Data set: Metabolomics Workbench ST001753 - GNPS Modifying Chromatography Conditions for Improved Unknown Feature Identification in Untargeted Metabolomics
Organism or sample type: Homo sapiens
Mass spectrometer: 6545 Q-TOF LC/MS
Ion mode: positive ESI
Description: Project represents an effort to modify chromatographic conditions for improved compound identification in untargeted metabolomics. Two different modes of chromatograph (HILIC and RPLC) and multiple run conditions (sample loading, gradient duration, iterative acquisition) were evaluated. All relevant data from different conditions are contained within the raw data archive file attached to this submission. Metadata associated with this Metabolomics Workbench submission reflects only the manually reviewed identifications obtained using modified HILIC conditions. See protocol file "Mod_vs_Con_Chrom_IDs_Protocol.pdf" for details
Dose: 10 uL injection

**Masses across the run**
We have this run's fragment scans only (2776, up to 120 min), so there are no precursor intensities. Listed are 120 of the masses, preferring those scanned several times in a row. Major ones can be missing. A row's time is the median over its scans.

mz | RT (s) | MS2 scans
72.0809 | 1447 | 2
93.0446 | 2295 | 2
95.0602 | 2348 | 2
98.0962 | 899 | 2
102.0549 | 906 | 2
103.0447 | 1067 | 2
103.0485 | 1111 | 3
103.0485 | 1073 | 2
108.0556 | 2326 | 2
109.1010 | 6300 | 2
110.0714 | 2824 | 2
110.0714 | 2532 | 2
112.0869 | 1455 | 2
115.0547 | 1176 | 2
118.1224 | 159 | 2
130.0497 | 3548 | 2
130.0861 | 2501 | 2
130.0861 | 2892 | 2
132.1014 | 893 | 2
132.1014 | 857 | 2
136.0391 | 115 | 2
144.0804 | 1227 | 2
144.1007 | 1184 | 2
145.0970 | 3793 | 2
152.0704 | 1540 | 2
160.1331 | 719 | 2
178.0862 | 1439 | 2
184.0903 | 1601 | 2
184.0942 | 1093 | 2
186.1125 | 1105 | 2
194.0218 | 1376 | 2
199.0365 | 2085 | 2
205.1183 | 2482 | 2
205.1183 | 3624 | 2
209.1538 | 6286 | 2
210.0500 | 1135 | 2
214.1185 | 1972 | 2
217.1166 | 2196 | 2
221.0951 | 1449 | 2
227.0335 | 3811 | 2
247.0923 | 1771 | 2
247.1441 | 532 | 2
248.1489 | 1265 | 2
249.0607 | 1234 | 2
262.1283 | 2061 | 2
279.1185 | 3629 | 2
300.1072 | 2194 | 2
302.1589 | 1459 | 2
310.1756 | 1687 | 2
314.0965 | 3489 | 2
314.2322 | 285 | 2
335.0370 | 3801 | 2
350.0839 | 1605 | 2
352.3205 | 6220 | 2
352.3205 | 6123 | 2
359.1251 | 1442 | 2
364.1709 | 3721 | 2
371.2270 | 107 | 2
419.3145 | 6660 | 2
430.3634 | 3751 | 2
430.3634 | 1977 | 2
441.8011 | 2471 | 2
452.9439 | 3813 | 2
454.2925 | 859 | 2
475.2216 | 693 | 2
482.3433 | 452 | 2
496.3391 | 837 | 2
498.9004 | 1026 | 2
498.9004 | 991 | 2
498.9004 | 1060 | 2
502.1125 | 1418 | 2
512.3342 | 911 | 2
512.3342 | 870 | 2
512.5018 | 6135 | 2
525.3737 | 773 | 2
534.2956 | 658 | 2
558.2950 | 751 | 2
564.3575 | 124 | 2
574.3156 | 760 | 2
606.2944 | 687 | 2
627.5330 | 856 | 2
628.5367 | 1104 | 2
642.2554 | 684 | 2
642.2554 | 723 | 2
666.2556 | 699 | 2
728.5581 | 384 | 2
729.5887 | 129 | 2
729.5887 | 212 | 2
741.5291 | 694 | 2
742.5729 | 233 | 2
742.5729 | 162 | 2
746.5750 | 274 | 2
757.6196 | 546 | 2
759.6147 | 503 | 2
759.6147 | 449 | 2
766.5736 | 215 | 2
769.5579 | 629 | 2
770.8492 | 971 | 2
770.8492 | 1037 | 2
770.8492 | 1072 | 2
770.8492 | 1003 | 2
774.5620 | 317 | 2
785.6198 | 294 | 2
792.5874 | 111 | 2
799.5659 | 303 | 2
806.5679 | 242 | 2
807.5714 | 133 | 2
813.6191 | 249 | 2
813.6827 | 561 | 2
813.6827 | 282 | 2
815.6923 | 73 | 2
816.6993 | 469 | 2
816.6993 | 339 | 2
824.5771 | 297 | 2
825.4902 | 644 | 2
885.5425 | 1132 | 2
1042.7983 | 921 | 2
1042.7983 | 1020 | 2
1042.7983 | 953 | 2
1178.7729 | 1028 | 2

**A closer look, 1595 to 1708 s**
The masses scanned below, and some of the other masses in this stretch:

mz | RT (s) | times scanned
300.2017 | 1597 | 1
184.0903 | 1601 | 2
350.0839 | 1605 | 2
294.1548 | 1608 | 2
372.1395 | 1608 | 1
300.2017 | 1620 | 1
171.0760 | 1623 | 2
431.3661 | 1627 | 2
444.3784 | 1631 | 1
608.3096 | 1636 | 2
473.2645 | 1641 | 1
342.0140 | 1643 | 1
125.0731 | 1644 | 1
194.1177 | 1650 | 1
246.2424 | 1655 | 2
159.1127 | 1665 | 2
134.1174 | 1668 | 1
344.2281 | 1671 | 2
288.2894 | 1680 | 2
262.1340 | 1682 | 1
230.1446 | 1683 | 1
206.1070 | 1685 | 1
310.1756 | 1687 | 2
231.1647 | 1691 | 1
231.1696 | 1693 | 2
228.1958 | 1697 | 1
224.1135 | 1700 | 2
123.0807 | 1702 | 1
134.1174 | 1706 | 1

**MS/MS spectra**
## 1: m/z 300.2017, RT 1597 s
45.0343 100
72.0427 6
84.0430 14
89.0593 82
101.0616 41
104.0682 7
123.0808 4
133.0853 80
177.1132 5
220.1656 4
Likely Hexaethylene glycol, OCCOCCOCCOCCOCCOCCO (C12H26O7, [M+NH4]+). (p = 0.88).
Annotated peaks:
- 133.0853 C6H13O3+ (*CCOCCOCCO)
- 89.0593 C4H9O2+ (*CCOCCO)
- 45.0343 C2H5O+
Structure candidates for C12H26O7 [M+NH4]+, most likely first:
- Hexaethylene glycol, OCCOCCOCCOCCOCCOCCO (88%)
- none of these (12%)

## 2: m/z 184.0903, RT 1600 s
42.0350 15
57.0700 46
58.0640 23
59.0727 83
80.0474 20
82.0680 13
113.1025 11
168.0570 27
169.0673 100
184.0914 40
Tentative composition C8H14N3S+. The call may need more than this one scan. (p = 0.76).
Annotated peaks:
- 169.0673 C7H11N3S+•
- 57.0700 C4H9+

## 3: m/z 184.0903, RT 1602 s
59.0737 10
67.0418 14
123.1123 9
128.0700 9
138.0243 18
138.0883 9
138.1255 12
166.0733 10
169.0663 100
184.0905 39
Tentative composition C8H14N3S+. (p = 0.58).
Annotated peaks:
- 184.0905 precursor
- 169.0663 C7H11N3S+•
- 138.0243 C6H6N2S+•

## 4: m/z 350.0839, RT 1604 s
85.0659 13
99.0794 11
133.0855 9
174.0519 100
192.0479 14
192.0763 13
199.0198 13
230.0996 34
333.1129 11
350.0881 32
Tentatively Acetaminophen glucuronide, CC(=O)Nc1ccc(OC2OC(C(=O)O)C(O)C(O)C2O)cc1 or a related isomer (C14H17NO8, [M+Na]+). (p = 0.60). Likely class: Organooxygen compounds.
Annotated peaks:
- 350.0881 precursor
- 192.0479 C4H11NNaO6+
- 174.0519 C8H9NNaO2+
- 133.0855 C6H13O3+
- 99.0794 C6H11O+
Structure candidates for C14H17NO8 [M+Na]+, most likely first:
- Acetaminophen glucuronide, CC(=O)Nc1ccc(OC2OC(C(=O)O)C(O)C(O)C2O)cc1 (39%)
- none of these (61%)

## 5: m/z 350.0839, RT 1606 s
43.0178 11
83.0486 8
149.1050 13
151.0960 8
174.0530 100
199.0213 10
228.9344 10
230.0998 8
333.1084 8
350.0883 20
Tentatively Acetaminophen glucuronide, CC(=O)Nc1ccc(OC2OC(C(=O)O)C(O)C(O)C2O)cc1 or a related isomer (C14H17NO8, [M+Na]+). (p = 0.58). Likely class: Organooxygen compounds.
Annotated peaks:
- 350.0883 precursor
- 199.0213 C6H8NaO6+
- 174.0530 C8H9NNaO2+
- 83.0486 C5H7O+
- 43.0178 C2H3O+

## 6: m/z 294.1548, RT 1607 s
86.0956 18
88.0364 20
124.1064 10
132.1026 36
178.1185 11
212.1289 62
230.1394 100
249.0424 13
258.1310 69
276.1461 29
Ion C12H24NO7+, likely [M+H]+ of C12H23NO7; structure open.

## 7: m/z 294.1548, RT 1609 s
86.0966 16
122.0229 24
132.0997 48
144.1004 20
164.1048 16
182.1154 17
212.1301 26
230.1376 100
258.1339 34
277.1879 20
Ion C12H24NO7+, likely [M+H]+ of C12H23NO7; structure open. (p = 0.84). Likely class: Carboxylic acids and derivatives.
Annotated peaks:
- 258.1339 C12H20NO5+
- 230.1376 C11H20NO4+
- 122.0229 C6H4NO2+
- 86.0966 C5H12N+

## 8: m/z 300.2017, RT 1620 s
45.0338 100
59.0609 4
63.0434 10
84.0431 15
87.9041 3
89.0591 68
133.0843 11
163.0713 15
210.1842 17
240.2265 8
Likely Hexaethylene glycol, OCCOCCOCCOCCOCCOCCO (C12H26O7, [M+NH4]+). (p = 0.88).
Annotated peaks:
- 89.0591 C4H9O2+ (*CCOCCO)
- 63.0434 C2H7O2+
- 45.0338 C2H5O+
Structure candidates for C12H26O7 [M+NH4]+, most likely first:
- Hexaethylene glycol, OCCOCCOCCOCCOCCOCCO (88%)
- none of these (12%)

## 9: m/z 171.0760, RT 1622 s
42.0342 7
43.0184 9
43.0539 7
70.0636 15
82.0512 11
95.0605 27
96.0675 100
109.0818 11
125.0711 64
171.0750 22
[M+H]+ of C7H10N2O3; best candidate, uncertain: 1-methyl-5-imidazolelactic acid, Cn1cncc1CC(O)C(=O)O. (p = 0.60). Likely class: Azoles.
Annotated peaks:
- 171.0750 precursor
- 125.0711 C6H9N2O+
- 95.0605 C5H7N2+
- 43.0539 C3H7+
- 43.0184 C2H3O+
- 42.0342 C2H4N+
Structure candidates for C7H10N2O3 [M+H]+, most likely first:
- 1-methyl-5-imidazolelactic acid, Cn1cncc1CC(O)C(=O)O (60%)
- 2-hydroxy-3-(1-methylimidazol-4-yl)propanoic acid, Cn1cnc(CC(O)C(=O)O)c1 (7%)
- none of these (33%)

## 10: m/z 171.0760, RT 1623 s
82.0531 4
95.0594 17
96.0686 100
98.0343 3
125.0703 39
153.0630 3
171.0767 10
[M+H]+ of C7H10N2O3; best candidate, uncertain: 1-methyl-5-imidazolelactic acid, Cn1cncc1CC(O)C(=O)O. (p = 0.62). Likely class: Azoles.
Annotated peaks:
- 171.0767 precursor
- 125.0703 C6H9N2O+
- 95.0594 C5H7N2+
Structure candidates for C7H10N2O3 [M+H]+, most likely first:
- 1-methyl-5-imidazolelactic acid, Cn1cncc1CC(O)C(=O)O (62%)
- 2-hydroxy-3-(1-methylimidazol-4-yl)propanoic acid, Cn1cnc(CC(O)C(=O)O)c1 (7%)
- none of these (31%)

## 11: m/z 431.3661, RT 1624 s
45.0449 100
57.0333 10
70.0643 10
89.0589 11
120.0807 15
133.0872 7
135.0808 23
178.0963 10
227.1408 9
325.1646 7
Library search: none. No confident formula. Fragments with one fitting formula: 135.0808 C9H11O+, 120.0807 C8H10N+, 89.0589 C4H9O2+, 57.0333 C3H5O+.

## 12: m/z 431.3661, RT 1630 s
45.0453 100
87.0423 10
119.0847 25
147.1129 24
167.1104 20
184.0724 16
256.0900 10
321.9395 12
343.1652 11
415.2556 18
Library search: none. No confident formula. Fragments with one fitting formula: 147.1129 C6H15N2O2+, 119.0847 C9H11+.

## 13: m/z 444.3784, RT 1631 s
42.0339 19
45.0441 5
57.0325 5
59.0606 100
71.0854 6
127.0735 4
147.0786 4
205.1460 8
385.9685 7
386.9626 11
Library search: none. Formula candidates: C24H50N3O4+, score 0.43. Fragments with one fitting formula: 71.0854 C5H11+, 59.0606 C2H7N2+, 42.0339 C2H4N+.

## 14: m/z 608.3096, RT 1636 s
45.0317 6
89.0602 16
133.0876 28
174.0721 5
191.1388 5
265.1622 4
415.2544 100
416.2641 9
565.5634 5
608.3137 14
Ion formula C24H50NO16+; adduct and structure open. (p = 0.93). Likely class: Organooxygen compounds.
Annotated peaks:
- 608.3137 precursor
- 416.2641 C21H38NO7+
- 415.2544 C18H39O10+
- 89.0602 C4H9O2+

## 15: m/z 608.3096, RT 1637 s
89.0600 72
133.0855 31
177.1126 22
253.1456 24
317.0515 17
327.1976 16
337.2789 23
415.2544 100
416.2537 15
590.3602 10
Ion formula C24H50NO16+; adduct and structure open. (p = 0.93). Likely class: Organooxygen compounds.
Annotated peaks:
- 415.2544 C18H39O10+
- 253.1456 C17H19NO+•
- 177.1126 C8H17O4+
- 133.0855 C6H13O3+
- 89.0600 C4H9O2+

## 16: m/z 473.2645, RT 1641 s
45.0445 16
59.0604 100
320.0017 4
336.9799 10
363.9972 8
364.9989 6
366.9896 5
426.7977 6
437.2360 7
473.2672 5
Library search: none. Formula candidates: C26H37N2O6+, score 0.18. Fragments with one fitting formula: 59.0604 C2H7N2+.

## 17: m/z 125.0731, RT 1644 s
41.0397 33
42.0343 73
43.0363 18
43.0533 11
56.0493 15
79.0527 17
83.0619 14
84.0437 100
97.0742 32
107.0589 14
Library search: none. No confident formula. Losses from the precursor: C2H2O to 83.0619. Fragments with one fitting formula: 42.0343 C2H4N+.

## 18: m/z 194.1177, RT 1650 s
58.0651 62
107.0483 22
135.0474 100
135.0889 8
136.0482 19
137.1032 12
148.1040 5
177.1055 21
Tentative composition C11H16NO2+. The call may need more than this one scan. Much of the strong signal is not assigned to this ion.

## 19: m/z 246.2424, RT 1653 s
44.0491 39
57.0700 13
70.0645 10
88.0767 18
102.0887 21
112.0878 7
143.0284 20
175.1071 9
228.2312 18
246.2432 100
Ion formula C14H32NO2+; adduct and structure open. (p = 0.96).
Annotated peaks:
- 246.2432 precursor
- 228.2312 C14H30NO+
- 70.0645 C4H8N+
- 57.0700 C4H9+
- 44.0491 C2H6N+

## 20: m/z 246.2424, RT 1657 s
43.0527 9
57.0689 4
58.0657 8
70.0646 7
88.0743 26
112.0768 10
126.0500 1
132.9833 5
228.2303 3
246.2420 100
Ion formula C14H32NO2+; adduct and structure open.

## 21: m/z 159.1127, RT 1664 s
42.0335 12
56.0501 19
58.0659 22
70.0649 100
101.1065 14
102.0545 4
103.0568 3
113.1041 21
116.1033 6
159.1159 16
Ion C7H15N2O2+, likely [M+H]+ of C7H14N2O2; structure open. (p = 0.91).
Annotated peaks:
- 102.0545 C4H8NO2+
- 101.1065 C5H13N2+
- 70.0649 C4H8N+
- 58.0659 C3H8N+
- 56.0501 C3H6N+
- 42.0335 C2H4N+
Structure candidates for C7H14N2O2 [M+H]+, most likely first:
- 2-(4-methylpiperazin-1-yl)acetic acid, CN1CCN(CC(=O)O)CC1 (17%)
- none of these (83%)

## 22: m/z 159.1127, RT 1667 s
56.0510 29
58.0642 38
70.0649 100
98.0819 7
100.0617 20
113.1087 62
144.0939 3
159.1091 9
Ion C7H15N2O2+, likely [M+H]+ of C7H14N2O2; structure open. (p = 0.91).
Annotated peaks:
- 70.0649 C4H8N+
- 58.0642 C3H8N+
Structure candidates for C7H14N2O2 [M+H]+, most likely first:
- 2-(4-methylpiperazin-1-yl)acetic acid, CN1CCN(CC(=O)O)CC1 (17%)
- none of these (83%)

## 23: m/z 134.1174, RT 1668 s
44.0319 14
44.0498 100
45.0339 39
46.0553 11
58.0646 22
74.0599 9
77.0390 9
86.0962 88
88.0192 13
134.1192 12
Ion C6H16NO2+, likely [M+H]+ of C6H15NO2; structure open. (p = 0.98).
Annotated peaks:
- 86.0962 C5H12N+
- 74.0599 C3H8NO+
- 58.0646 C3H8N+
- 45.0339 C2H5O+
- 44.0498 C2H6N+
Structure candidates for C6H15NO2 [M+H]+, most likely first:
- Ethyl diethanolamine, CCN(CCO)CCO (36%)
- none of these (64%)

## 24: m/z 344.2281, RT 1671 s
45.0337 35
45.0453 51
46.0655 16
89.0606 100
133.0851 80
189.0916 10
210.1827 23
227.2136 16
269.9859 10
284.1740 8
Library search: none. No confident formula. Fragments with one fitting formula: 46.0655 C2H8N+, 45.0337 C2H5O+.

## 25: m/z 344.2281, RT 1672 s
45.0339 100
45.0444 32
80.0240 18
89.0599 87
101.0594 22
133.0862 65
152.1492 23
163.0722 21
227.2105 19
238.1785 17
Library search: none. Formula candidates: C15H30N5O4+, score 0.10. Fragments with one fitting formula: 133.0862 C6H13O3+, 101.0594 C5H9O2+, 89.0599 C4H9O2+, 80.0240 C3H2N3+, 45.0339 C2H5O+.

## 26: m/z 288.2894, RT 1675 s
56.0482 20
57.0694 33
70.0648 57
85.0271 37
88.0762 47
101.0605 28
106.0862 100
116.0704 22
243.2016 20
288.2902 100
Ion formula C17H38NO2+; adduct and structure open. (p = 0.98).
Annotated peaks:
- 288.2902 precursor
- 106.0862 C4H12NO2+
- 101.0605 C5H9O2+
- 88.0762 C4H10NO+
- 70.0648 C4H8N+
- 57.0694 C4H9+
Structure candidates for C17H34O2 [M+NH4]+, most likely first:
- Methyl hexadecanoate, CCCCCCCCCCCCCCCC(=O)OC (29%)
- FA 17:0, CCCCCCCCCCCCCCCCC(=O)O (10%)
- none of these (61%)

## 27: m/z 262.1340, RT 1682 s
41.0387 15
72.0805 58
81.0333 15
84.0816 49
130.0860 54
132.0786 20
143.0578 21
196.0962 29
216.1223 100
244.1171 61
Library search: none. No confident formula. Fragments with one fitting formula: 72.0805 C4H10N+, 41.0387 C3H5+.

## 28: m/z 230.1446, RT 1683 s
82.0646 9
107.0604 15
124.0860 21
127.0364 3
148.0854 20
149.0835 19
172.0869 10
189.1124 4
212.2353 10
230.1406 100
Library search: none. No confident formula.

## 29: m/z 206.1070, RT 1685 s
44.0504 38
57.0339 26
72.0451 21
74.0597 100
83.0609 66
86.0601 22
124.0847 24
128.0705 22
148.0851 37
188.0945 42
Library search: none. No confident formula. Fragments with one fitting formula: 86.0601 C4H8NO+, 83.0609 C4H7N2+, 74.0597 C3H8NO+, 57.0339 C3H5O+.

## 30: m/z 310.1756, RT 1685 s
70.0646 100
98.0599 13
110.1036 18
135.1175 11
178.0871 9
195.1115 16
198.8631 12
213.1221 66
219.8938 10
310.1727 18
Ion C15H24N3O4+, likely [M+H]+ of C15H23N3O4; structure open. (p = 0.97). Likely class: Polypeptides.
Annotated peaks:
- 310.1727 precursor
- 213.1221 C10H17N2O3+
- 135.1175 C10H15+
- 98.0599 C5H8NO+
- 70.0646 C4H8N+
Structure candidates for C15H23N3O4 [M+H]+, most likely first:
- Pro-Pro-Pro, O=C(O)C1CCCN1C(=O)C1CCCN1C(=O)C1CCCN1 (60%)
- none of these (40%)

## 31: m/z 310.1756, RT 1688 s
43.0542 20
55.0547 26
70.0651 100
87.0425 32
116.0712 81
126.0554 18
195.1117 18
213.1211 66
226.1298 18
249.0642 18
Ion C15H24N3O4+, likely [M+H]+ of C15H23N3O4; structure open. (p = 0.94). Likely class: Polypeptides.
Annotated peaks:
- 195.1117 C10H15N2O2+
- 126.0554 C6H8NO2+
- 116.0712 C5H10NO2+
- 70.0651 C4H8N+
- 55.0547 C4H7+
- 43.0542 C3H7+
Structure candidates for C15H23N3O4 [M+H]+, most likely first:
- Pro-Pro-Pro, O=C(O)C1CCCN1C(=O)C1CCCN1C(=O)C1CCCN1 (59%)
- none of these (41%)

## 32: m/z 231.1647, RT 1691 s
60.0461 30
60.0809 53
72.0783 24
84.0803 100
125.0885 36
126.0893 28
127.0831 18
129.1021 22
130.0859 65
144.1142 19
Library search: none. No confident formula. Fragments with one fitting formula: 84.0803 C5H10N+, 60.0809 C3H10N+.

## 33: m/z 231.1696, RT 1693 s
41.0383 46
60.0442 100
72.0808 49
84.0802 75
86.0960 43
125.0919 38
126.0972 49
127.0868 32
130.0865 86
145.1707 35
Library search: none. Formula candidates: C11H23N2O3+, score 0.39. Fragments with one fitting formula: 130.0865 C6H12NO2+, 127.0868 C6H11N2O+, 86.0960 C5H12N+, 84.0802 C5H10N+, 72.0808 C4H10N+, 60.0442 C2H6NO+, 41.0383 C3H5+.

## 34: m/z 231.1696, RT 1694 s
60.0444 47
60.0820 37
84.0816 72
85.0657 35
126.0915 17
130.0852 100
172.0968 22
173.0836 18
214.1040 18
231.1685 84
Ion C11H23N2O3+, likely [M+H]+ of C11H22N2O3; structure open. This scan alone may not settle the call. (p = 0.74).
Annotated peaks:
- 231.1685 precursor
- 172.0968 C8H14NO3+
- 130.0852 C6H12NO2+
- 126.0915 C7H12NO+
- 85.0657 C5H9O+
- 84.0816 C5H10N+
- 60.0444 C2H6NO+

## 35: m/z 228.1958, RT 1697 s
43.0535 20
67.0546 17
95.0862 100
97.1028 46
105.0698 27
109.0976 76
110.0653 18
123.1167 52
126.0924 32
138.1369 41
Tentative composition C13H26NO2+. (p = 0.85).
Annotated peaks:
- 123.1167 C9H15+
- 105.0698 C8H9+
- 95.0862 C7H11+
- 67.0546 C5H7+
- 43.0535 C3H7+

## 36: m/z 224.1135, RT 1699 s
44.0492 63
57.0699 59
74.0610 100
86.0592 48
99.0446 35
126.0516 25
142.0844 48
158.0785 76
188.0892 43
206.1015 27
Tentative composition C8H18NO6+. This scan alone may not settle the call.

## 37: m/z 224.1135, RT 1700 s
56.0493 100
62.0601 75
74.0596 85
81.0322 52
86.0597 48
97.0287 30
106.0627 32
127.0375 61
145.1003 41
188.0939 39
Tentative composition C8H18NO6+. This scan alone may not settle the call. (p = 0.82).
Annotated peaks:
- 97.0287 C5H5O2+
- 86.0597 C4H8NO+
- 74.0596 C3H8NO+
- 62.0601 C2H8NO+
- 56.0493 C3H6N+

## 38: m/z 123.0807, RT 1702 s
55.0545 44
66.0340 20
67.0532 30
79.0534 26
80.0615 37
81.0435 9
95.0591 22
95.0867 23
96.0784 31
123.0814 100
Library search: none. No confident formula. Losses from the precursor: CO to 95.0867. Fragments with one fitting formula: 66.0340 C4H4N+, 55.0545 C4H7+.

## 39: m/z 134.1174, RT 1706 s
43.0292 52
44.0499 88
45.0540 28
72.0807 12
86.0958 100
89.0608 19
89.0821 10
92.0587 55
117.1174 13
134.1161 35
Ion C6H16NO2+, likely [M+H]+ of C6H15NO2; structure open. (p = 0.89).
Annotated peaks:
- 134.1161 precursor
- 86.0958 C5H12N+
- 72.0807 C4H10N+
- 44.0499 C2H6N+

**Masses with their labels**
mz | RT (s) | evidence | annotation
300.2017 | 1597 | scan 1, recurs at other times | likely Hexaethylene glycol, C12H26O7 [M+NH4]+, usually a lab contaminant (perhaps background, or a peak's tail)
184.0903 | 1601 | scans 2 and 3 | tentatively C8H14N3S+
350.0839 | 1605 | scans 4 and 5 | tentatively Acetaminophen glucuronide or an isomer, C14H17NO8 [M+Na]+
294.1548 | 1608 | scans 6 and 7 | probably C12H23NO7 [M+H]+
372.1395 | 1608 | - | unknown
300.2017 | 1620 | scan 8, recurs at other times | likely Hexaethylene glycol, C12H26O7 [M+NH4]+, usually a lab contaminant (perhaps background, or a peak's tail)
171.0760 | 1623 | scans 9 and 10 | tentatively 1-methyl-5-imidazolelactic acid, C7H10N2O3 [M+H]+
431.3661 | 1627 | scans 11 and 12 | unknown
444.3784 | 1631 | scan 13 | unknown
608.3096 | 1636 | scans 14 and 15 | C24H50NO16+
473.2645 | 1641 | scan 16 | unknown
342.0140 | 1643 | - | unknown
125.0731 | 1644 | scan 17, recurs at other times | unknown (perhaps background, or a peak's tail)
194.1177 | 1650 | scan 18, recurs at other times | tentatively C11H16NO2+ (the spectrum may be mixed) (perhaps background, or a peak's tail)
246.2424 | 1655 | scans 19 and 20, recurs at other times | C14H32NO2+ (perhaps background, or a peak's tail)
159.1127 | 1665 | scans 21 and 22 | probably C7H14N2O2 [M+H]+
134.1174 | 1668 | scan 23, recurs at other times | probably C6H15NO2 [M+H]+ (perhaps background, or a peak's tail)
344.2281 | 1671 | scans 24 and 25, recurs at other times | unknown (perhaps background, or a peak's tail)
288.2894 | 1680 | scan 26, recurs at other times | C17H38NO2+ (perhaps background, or a peak's tail)
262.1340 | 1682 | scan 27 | unknown
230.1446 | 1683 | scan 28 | unknown
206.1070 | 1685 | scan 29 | unknown
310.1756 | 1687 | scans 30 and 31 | probably C15H23N3O4 [M+H]+
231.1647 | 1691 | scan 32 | unknown
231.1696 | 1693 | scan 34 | probably C11H22N2O3 [M+H]+
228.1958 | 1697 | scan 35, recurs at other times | tentatively C13H26NO2+ (perhaps background, or a peak's tail)
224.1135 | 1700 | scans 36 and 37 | tentatively C8H18NO6+
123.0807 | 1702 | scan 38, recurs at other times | unknown (perhaps background, or a peak's tail)
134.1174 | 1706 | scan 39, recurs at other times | probably C6H15NO2 [M+H]+ (perhaps background, or a peak's tail)